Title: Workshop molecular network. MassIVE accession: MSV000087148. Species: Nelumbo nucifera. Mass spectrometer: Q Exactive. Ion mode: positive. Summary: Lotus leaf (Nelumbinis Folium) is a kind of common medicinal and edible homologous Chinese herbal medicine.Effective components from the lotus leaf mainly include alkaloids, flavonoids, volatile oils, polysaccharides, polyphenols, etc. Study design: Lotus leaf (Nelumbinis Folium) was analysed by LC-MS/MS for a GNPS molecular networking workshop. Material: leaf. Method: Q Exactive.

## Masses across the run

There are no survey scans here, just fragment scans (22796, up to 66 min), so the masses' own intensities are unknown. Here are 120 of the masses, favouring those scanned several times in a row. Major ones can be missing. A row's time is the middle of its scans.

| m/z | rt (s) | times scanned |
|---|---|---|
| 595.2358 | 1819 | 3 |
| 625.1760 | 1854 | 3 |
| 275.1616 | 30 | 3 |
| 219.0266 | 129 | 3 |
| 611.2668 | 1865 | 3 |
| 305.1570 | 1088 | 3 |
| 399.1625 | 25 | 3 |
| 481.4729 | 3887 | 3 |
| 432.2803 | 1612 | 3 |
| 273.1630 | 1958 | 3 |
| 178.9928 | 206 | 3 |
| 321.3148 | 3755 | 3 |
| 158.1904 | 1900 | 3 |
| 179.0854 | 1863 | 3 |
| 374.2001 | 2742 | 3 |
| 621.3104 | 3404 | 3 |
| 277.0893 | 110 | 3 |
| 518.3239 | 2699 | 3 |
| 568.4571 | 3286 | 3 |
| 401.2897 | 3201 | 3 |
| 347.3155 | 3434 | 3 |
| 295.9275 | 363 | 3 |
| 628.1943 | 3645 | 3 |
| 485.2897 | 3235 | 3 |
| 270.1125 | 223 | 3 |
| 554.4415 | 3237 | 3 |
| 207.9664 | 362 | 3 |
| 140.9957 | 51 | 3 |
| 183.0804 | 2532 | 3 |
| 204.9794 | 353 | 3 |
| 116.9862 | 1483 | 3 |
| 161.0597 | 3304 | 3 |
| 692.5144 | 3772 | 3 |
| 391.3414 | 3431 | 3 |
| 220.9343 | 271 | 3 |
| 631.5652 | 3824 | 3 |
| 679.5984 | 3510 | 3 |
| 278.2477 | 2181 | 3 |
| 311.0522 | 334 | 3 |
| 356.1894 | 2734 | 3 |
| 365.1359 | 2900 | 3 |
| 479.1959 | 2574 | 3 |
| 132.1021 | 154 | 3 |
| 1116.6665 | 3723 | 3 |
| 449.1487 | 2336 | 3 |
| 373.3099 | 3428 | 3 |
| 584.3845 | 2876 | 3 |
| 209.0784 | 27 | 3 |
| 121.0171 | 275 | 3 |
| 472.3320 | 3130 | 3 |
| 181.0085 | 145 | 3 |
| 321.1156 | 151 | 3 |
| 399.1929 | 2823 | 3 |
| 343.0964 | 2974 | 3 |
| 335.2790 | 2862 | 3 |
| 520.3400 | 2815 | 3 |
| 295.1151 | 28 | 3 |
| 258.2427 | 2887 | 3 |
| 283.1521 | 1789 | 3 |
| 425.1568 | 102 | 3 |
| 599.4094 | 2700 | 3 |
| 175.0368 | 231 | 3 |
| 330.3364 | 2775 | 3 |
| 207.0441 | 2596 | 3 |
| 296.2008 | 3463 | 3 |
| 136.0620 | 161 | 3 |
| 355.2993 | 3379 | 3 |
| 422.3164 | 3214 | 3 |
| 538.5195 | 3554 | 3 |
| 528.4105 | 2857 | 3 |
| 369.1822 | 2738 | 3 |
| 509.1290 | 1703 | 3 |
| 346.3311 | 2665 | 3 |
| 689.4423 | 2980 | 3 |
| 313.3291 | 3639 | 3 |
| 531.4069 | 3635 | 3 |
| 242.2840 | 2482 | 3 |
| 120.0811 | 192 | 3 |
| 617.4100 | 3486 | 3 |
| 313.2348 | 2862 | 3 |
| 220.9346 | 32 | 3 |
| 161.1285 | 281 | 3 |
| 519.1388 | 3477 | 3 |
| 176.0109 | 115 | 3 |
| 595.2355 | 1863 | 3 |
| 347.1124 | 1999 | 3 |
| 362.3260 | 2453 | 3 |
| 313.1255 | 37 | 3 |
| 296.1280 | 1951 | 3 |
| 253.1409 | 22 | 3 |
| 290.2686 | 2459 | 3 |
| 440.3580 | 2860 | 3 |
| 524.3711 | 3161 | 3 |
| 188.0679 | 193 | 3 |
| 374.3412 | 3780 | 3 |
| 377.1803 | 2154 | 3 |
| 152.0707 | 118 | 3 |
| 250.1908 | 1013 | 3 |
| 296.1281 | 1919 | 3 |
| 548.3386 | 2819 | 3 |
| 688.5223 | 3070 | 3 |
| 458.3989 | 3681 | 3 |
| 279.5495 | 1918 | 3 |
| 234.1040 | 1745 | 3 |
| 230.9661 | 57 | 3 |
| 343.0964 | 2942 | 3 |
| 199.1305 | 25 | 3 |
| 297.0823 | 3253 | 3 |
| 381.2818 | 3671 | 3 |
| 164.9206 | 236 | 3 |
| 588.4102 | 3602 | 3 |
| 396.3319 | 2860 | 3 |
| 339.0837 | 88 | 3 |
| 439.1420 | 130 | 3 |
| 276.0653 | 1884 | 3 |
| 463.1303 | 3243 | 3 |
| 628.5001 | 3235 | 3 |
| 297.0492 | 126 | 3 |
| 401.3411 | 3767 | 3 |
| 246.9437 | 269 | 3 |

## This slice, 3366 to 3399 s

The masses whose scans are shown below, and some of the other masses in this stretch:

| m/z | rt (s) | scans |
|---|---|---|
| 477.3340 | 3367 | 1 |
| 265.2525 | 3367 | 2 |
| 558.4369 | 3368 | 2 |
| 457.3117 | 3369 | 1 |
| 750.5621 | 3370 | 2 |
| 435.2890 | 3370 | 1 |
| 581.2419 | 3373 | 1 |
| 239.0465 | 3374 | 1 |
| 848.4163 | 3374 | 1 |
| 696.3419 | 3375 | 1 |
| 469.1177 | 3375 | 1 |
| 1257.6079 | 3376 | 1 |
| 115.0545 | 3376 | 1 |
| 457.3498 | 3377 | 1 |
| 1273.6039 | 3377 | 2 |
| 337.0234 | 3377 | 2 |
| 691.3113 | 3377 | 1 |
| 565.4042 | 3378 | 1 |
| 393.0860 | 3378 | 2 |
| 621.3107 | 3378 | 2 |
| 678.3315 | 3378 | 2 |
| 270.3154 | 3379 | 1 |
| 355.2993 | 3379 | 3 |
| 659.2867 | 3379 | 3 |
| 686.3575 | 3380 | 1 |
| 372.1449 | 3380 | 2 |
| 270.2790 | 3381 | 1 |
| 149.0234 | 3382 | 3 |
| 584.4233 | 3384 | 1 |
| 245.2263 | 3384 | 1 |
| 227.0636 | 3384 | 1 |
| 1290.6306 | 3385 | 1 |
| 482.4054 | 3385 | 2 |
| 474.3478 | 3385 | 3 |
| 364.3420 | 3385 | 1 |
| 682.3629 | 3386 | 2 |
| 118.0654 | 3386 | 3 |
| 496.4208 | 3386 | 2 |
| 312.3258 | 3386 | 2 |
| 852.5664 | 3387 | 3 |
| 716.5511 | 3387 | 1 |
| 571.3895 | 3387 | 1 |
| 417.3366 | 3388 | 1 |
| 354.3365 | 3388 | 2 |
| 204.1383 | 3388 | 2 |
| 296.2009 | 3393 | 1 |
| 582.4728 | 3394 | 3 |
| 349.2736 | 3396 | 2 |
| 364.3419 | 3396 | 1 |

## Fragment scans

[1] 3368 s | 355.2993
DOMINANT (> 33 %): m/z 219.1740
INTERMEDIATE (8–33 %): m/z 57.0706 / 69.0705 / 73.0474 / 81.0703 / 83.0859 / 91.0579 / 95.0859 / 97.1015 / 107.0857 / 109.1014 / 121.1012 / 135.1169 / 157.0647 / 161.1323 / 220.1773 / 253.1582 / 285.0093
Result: C25H39O+; most likely C25H38O as [M+H]+. No structure assigned.
Fragment ions:
- 57.0706 C4H9+
- 69.0705 C5H9+
- 81.0703 C6H9+
- 83.0859 C6H11+
- 95.0859 C7H11+
- 97.1015 C7H13+
- 107.0857 C8H11+
- 109.1014 C8H13+
- 121.1012 C9H13+
- 135.1169 C10H15+
- 157.0647 C11H9O+
- 161.1323 C12H17+
- 219.1740 C15H23O+

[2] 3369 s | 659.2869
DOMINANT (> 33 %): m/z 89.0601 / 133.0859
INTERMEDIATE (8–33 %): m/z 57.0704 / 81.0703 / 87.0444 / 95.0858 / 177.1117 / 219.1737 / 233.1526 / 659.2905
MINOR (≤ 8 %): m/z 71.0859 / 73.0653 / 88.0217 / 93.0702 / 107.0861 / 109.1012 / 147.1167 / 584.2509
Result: Fragments with one fitting formula: 147.1167 C11H15+, 133.0859 C6H13O3+, 109.1012 C8H13+, 107.0861 C8H11+, 95.0858 C7H11+, 93.0702 C7H9+, 89.0601 C4H9O2+, 87.0444 C4H7O2+, 81.0703 C6H9+, 73.0653 C4H9O+, 71.0859 C5H11+, 57.0704 C4H9+. Commonly read as 133.0859 (polyethylene glycol unit), 89.0601 (polyethylene glycol unit), though other structures fit.

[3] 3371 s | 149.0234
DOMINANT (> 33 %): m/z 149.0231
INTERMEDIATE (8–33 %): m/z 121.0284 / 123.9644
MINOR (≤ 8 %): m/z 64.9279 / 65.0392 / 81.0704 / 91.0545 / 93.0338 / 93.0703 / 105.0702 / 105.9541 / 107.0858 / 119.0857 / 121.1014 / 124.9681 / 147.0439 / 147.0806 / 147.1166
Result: Ion formula probably C8H5O3+.

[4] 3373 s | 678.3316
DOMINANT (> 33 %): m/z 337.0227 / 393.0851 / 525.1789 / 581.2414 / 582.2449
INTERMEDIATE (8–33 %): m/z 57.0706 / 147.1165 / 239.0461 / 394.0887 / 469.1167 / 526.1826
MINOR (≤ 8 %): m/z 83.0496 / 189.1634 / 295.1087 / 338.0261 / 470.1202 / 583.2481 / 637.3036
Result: Fragments with one fitting formula: 147.1165 C11H15+, 83.0496 C5H7O+.

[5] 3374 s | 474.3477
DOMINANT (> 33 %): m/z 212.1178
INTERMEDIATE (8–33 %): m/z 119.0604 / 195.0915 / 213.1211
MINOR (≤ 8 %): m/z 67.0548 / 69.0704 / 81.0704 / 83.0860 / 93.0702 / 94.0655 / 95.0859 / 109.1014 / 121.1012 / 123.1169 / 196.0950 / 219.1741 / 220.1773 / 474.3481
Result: Tentative formulas, best first: C31H44N3O+ 0.28. Fragments with one fitting formula: 119.0604 C7H7N2+, 94.0655 C6H8N+.

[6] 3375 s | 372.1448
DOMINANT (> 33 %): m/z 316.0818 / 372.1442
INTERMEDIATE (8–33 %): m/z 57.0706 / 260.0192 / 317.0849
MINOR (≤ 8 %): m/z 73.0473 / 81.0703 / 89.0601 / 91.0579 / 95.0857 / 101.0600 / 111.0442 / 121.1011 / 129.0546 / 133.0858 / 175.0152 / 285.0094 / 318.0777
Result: Tentative formulas, best first: C20H22NO6+ 0.31. Neutral losses: C4H8 to 316.0818. Fragments with one fitting formula: 129.0546 C6H9O3+, 95.0857 C7H11+, 89.0601 C4H9O2+.

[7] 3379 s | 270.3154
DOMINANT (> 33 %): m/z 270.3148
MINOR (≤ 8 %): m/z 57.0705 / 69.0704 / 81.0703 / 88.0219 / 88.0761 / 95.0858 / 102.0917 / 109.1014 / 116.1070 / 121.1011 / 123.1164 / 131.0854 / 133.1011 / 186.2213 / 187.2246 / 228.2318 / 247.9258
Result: The ion is C18H40N+.

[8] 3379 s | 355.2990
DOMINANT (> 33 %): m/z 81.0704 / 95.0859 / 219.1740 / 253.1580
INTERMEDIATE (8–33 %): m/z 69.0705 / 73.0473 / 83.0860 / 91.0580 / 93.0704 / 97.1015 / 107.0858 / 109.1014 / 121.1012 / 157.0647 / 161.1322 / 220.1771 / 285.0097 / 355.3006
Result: C25H39O+; most likely C25H38O as [M+H]+. No structure assigned.
Fragment ions:
- 69.0705 C5H9+
- 81.0704 C6H9+
- 83.0860 C6H11+
- 93.0704 C7H9+
- 95.0859 C7H11+
- 97.1015 C7H13+
- 107.0858 C8H11+
- 109.1014 C8H13+
- 121.1012 C9H13+
- 157.0647 C11H9O+
- 161.1322 C12H17+
- 219.1740 C15H23O+
- 355.3006 C25H39O+ (precursor)

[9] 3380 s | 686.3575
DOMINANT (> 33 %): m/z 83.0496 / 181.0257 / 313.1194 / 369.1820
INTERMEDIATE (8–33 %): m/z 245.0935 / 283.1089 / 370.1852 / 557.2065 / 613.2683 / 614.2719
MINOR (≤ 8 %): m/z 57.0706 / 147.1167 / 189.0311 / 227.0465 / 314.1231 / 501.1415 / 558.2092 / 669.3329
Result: C34H58NO9P2+; most likely C34H54O9P2 as [M+NH4]+. No structure assigned.
Fragment ions:
- 57.0706 C4H9+
- 83.0496 C5H7O+
- 147.1167 C11H15+
- 181.0257 C5H10O5P+
- 189.0311 C7H10O4P+
- 227.0465 C10H12O4P+
- 245.0935 C11H18O4P+
- 283.1089 C14H20O4P+
- 313.1194 C15H22O5P+
- 369.1820 C19H30O5P+
- 557.2065 C26H39O9P2+
- 613.2683 C30H47O9P2+ (loss of C4H11N)
- 669.3329 C34H55O9P2+ (loss of NH3)

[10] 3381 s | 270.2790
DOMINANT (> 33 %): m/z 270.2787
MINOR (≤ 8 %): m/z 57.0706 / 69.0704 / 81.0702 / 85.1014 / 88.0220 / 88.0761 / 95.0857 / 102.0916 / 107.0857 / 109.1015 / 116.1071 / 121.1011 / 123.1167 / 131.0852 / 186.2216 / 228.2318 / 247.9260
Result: C17H36NO+; most likely C17H35NO as [M+H]+. No structure assigned. Class: Fatty Acyls.
Fragment ions:
- 57.0706 C4H9+
- 69.0704 C5H9+
- 81.0702 C6H9+
- 85.1014 C6H13+
- 88.0761 C4H10NO+
- 95.0857 C7H11+
- 102.0916 C5H12NO+
- 107.0857 C8H11+
- 109.1015 C8H13+
- 116.1071 C6H14NO+
- 121.1011 C9H13+
- 123.1167 C9H15+
- 186.2216 C12H28N+ (loss of C5H8O)
- 228.2318 C14H30NO+ (loss of C3H6)
- 270.2787 C17H36NO+ (precursor)
Candidates for C17H35NO [M+H]+, with the chance of each:
- Heptadecanamide, CCCCCCCCCCCCCCCCC(N)=O, p=0.17
- N-dodecylpentanamide, CCCCCCCCCCCCNC(=O)CCCC, p=0.04
- N-dodecyl-3-methylbutanamide, CCCCCCCCCCCCNC(=O)CC(C)C, p=0.03
- none of these, p=0.76

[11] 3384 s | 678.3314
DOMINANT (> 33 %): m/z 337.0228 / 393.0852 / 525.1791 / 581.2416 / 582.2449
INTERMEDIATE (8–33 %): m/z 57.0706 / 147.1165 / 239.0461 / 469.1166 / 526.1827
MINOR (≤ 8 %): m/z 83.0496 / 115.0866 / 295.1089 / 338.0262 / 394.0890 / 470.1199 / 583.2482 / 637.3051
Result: Fragments with one fitting formula: 147.1165 C11H15+, 83.0496 C5H7O+.

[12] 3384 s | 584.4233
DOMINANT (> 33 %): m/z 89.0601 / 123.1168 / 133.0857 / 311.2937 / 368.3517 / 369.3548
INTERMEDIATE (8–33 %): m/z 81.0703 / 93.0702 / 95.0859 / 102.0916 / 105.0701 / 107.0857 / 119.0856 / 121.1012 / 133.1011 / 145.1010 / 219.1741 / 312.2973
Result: Fragments with one fitting formula: 145.1010 C11H13+, 133.1011 C10H13+, 133.0857 C6H13O3+, 123.1168 C9H15+, 121.1012 C9H13+, 119.0856 C9H11+, 107.0857 C8H11+, 105.0701 C8H9+, 102.0916 C5H12NO+, 95.0859 C7H11+, 93.0702 C7H9+, 89.0601 C4H9O2+, 81.0703 C6H9+. Commonly read as 133.0857 (polyethylene glycol unit), 89.0601 (polyethylene glycol unit), though other structures fit.

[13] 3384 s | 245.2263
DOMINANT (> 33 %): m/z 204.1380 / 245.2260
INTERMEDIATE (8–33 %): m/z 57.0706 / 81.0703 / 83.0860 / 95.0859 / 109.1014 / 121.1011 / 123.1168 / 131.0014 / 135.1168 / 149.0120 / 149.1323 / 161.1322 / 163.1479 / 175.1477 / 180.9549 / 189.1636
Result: The ion is C18H29+.
Fragment ions:
- 57.0706 C4H9+
- 81.0703 C6H9+
- 83.0860 C6H11+
- 95.0859 C7H11+
- 109.1014 C8H13+
- 121.1011 C9H13+
- 123.1168 C9H15+
- 135.1168 C10H15+
- 149.1323 C11H17+ (loss of C7H12)
- 161.1322 C12H17+ (loss of C6H12)
- 163.1479 C12H19+ (loss of C6H10)
- 175.1477 C13H19+ (loss of C5H10)
- 189.1636 C14H21+ (loss of C4H8)
- 245.2260 C18H29+ (precursor)

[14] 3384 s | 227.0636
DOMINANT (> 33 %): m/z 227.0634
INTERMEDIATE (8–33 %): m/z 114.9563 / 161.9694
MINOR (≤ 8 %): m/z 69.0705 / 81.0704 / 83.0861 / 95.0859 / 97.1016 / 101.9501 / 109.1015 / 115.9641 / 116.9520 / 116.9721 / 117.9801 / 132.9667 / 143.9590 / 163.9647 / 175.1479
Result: No confident match or formula.

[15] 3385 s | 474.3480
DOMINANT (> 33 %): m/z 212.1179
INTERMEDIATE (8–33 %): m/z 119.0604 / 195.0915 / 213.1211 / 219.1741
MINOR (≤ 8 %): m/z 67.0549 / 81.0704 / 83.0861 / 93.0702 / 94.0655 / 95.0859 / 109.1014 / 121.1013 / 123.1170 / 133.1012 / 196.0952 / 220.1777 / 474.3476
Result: Tentative formulas, best first: C31H44N3O+ 0.18. Fragments with one fitting formula: 119.0604 C7H7N2+, 94.0655 C6H8N+, 81.0704 C6H9+.

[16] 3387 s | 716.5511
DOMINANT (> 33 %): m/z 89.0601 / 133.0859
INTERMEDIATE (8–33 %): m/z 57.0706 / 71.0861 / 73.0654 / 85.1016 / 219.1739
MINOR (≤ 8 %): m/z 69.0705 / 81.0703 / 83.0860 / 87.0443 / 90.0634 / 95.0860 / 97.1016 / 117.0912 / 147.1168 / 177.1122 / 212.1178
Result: [M+NH4]+ of C36H74O12; a weak lead is CCCCCCCCCCCCCCOCCOCCOCCOCCOCCOCCOCCOCCOCCOCCOCCO or something close to it. Class: Organooxygen compounds.
Fragment ions:
- 57.0706 C4H9+
- 69.0705 C5H9+
- 71.0861 C5H11+
- 73.0654 C4H9O+
- 83.0860 C6H11+
- 85.1016 C6H13+
- 87.0443 C4H7O2+
- 89.0601 C4H9O2+
- 97.1016 C7H13+
- 133.0859 C6H13O3+
- 147.1168 C11H15+
- 177.1122 C8H17O4+
- 219.1739 C15H23O+

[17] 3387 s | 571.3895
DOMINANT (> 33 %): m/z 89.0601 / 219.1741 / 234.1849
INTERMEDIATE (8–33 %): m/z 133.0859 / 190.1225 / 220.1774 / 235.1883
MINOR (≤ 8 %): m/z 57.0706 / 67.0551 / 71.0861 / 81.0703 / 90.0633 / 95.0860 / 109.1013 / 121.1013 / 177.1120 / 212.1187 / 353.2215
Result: Fragments with one fitting formula: 133.0859 C6H13O3+, 89.0601 C4H9O2+, 81.0703 C6H9+. Commonly read as 133.0859 (polyethylene glycol unit), 89.0601 (polyethylene glycol unit), though other structures fit.

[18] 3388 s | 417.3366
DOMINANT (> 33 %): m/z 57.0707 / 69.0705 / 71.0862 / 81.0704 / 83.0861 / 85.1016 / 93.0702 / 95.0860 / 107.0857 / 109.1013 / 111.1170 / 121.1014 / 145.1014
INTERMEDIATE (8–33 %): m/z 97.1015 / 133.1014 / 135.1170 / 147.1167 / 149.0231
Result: The ion is C27H45O3+.
Fragment ions:
- 57.0707 C4H9+
- 69.0705 C5H9+
- 71.0862 C5H11+
- 81.0704 C6H9+
- 83.0861 C6H11+
- 85.1016 C6H13+
- 93.0702 C7H9+
- 95.0860 C7H11+
- 97.1015 C7H13+
- 107.0857 C8H11+
- 109.1013 C8H13+
- 111.1170 C8H15+
- 121.1014 C9H13+
- 133.1014 C10H13+
- 135.1170 C10H15+
- 145.1014 C11H13+
- 147.1167 C11H15+
- 149.0231 C8H5O3+
Candidates for C27H44O3 [M+H]+, with the chance of each:
- Calcitriol, C=C1C(=CC=C2CCCC3(C)C2CCC3C(C)CCCC(C)(C)O)CC(O)CC1O, p=0.06
- CC(C)CCCC(C)C1CCC2C3COC(=O)C4CC(=O)CCC4(C)C3CCC12C, p=0.05
- C=C1CCC(O)C(O)C1=CC=C1CCCC2(C)C1CCC2C(C)CCCC(C)(C)O, p=0.04
- none of these, p=0.85

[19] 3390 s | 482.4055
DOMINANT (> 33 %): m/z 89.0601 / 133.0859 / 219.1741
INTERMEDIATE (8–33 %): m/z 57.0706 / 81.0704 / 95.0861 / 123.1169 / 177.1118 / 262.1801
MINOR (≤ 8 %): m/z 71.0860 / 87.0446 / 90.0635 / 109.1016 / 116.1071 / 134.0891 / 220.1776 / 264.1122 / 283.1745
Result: Fragments with one fitting formula: 133.0859 C6H13O3+, 123.1169 C9H15+, 109.1016 C8H13+, 95.0861 C7H11+, 89.0601 C4H9O2+, 81.0704 C6H9+. Commonly read as 133.0859 (polyethylene glycol unit), 89.0601 (polyethylene glycol unit), though other structures fit.

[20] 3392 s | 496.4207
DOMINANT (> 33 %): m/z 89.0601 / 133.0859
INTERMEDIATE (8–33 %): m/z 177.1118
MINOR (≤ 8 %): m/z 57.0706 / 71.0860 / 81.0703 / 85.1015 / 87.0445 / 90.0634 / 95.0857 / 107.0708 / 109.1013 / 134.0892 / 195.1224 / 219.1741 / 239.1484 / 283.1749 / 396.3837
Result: C26H58NO7+; most likely C26H54O7 as [M+NH4]+. No structure assigned.
Fragment ions:
- 219.1741 C15H23O+
- 283.1749 C12H27O7+

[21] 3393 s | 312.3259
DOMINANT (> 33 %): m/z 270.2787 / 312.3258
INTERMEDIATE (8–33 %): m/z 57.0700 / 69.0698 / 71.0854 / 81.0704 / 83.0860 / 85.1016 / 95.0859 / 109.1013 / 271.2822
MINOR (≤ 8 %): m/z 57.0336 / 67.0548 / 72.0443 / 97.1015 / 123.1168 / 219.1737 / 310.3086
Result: C20H42NO+; most likely C20H41NO as [M+H]+. No structure assigned.
Fragment ions:
- 57.0336 C3H5O+
- 57.0700 C4H9+
- 67.0548 C5H7+
- 69.0698 C5H9+
- 71.0854 C5H11+
- 72.0443 C3H6NO+
- 81.0704 C6H9+
- 83.0860 C6H11+
- 85.1016 C6H13+
- 95.0859 C7H11+
- 97.1015 C7H13+
- 109.1013 C8H13+
- 123.1168 C9H15+
- 270.2787 C17H36NO+ (loss of C3H6)
- 312.3258 C20H42NO+ (precursor)

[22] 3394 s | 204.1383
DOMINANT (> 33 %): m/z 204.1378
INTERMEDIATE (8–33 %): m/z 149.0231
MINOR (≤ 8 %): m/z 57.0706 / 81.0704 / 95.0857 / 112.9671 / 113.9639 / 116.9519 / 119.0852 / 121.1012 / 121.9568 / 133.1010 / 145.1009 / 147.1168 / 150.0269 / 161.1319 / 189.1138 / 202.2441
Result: Ion formula probably C13H18NO+.

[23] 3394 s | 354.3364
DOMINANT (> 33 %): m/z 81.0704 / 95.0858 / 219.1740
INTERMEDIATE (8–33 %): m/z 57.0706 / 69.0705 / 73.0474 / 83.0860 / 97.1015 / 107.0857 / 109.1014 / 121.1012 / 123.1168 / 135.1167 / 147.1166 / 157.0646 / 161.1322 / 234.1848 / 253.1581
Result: C22H44NO2+; most likely C22H40O2 as [M+NH4]+. No structure assigned.
Fragment ions:
- 57.0706 C4H9+
- 69.0705 C5H9+
- 81.0704 C6H9+
- 83.0860 C6H11+
- 95.0858 C7H11+
- 97.1015 C7H13+
- 107.0857 C8H11+
- 109.1014 C8H13+
- 121.1012 C9H13+
- 123.1168 C9H15+
- 135.1167 C10H15+
- 147.1166 C11H15+
- 161.1322 C12H17+

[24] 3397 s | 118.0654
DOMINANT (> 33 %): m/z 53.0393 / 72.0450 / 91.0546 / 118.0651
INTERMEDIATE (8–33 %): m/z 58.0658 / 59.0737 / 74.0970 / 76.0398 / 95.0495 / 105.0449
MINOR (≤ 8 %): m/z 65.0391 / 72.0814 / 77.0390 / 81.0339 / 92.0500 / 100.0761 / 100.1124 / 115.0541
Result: The ion is C8H8N+.

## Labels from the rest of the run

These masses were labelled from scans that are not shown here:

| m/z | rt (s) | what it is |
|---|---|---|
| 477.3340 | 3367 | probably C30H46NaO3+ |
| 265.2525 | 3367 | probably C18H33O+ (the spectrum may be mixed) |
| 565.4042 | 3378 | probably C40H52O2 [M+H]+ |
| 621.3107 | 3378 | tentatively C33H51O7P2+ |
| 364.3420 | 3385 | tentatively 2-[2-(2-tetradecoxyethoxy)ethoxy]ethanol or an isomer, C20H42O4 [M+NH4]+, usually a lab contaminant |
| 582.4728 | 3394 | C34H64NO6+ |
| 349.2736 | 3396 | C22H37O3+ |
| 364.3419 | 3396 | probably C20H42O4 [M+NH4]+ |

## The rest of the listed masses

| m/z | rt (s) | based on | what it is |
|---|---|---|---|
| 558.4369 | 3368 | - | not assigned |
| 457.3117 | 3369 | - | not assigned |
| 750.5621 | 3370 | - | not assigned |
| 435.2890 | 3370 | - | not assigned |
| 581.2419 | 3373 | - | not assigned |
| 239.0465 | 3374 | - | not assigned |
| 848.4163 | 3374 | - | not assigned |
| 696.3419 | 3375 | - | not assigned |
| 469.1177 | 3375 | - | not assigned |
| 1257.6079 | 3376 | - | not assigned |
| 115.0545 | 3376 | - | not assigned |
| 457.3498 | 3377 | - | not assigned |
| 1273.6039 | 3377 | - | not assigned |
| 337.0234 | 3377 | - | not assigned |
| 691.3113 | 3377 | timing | probably [M+Na]+ of the molecule that gives 686.3575 (C34H54O9P2) |
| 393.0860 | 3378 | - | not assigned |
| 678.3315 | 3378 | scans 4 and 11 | not assigned |
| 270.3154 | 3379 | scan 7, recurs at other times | probably C18H40N+ (perhaps background, or a peak's tail) |
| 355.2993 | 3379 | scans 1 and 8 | probably C25H38O [M+H]+ |
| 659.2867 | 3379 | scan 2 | not assigned |
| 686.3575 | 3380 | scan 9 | probably C34H54O9P2 [M+NH4]+ |
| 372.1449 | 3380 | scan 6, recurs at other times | not assigned (perhaps background, or a peak's tail) |
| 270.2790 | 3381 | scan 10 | probably C17H35NO [M+H]+ |
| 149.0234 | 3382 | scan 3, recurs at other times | tentatively C8H5O3+ (perhaps background, or a peak's tail) |
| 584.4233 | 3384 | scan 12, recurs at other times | not assigned (perhaps background, or a peak's tail) |
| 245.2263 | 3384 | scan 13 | C18H29+ |
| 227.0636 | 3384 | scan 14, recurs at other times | not assigned (perhaps background, or a peak's tail) |
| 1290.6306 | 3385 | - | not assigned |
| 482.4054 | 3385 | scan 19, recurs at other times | not assigned (perhaps background, or a peak's tail) |
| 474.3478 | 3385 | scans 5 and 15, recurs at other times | not assigned (perhaps background, or a peak's tail) |
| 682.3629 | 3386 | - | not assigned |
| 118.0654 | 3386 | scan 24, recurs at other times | probably C8H8N+ (perhaps background, or a peak's tail) |
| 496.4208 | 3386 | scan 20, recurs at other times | probably C26H54O7 [M+NH4]+ (perhaps background, or a peak's tail) |
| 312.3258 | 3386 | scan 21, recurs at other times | probably C20H41NO [M+H]+ (perhaps background, or a peak's tail) |
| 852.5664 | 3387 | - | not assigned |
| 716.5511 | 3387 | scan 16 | tentatively CCCCCCCCCCCCCCOCCOCCOCCOCCOCCOCCOCCOCCOCCOCCOCCO or an isomer, C36H74O12 [M+NH4]+, usually a lab contaminant |
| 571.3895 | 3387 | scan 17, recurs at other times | not assigned (perhaps background, or a peak's tail) |
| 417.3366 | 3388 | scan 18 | C27H45O3+ |
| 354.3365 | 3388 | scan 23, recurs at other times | probably C22H40O2 [M+NH4]+ (perhaps background, or a peak's tail) |
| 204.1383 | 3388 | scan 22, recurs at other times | tentatively C13H18NO+ (perhaps background, or a peak's tail) |
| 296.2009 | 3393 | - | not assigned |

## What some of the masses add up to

- At 3380 s, 2 masses probably come from one molecule, C34H54O9P2: 686.3575 [M+NH4]+ and 691.3113 [M+Na]+.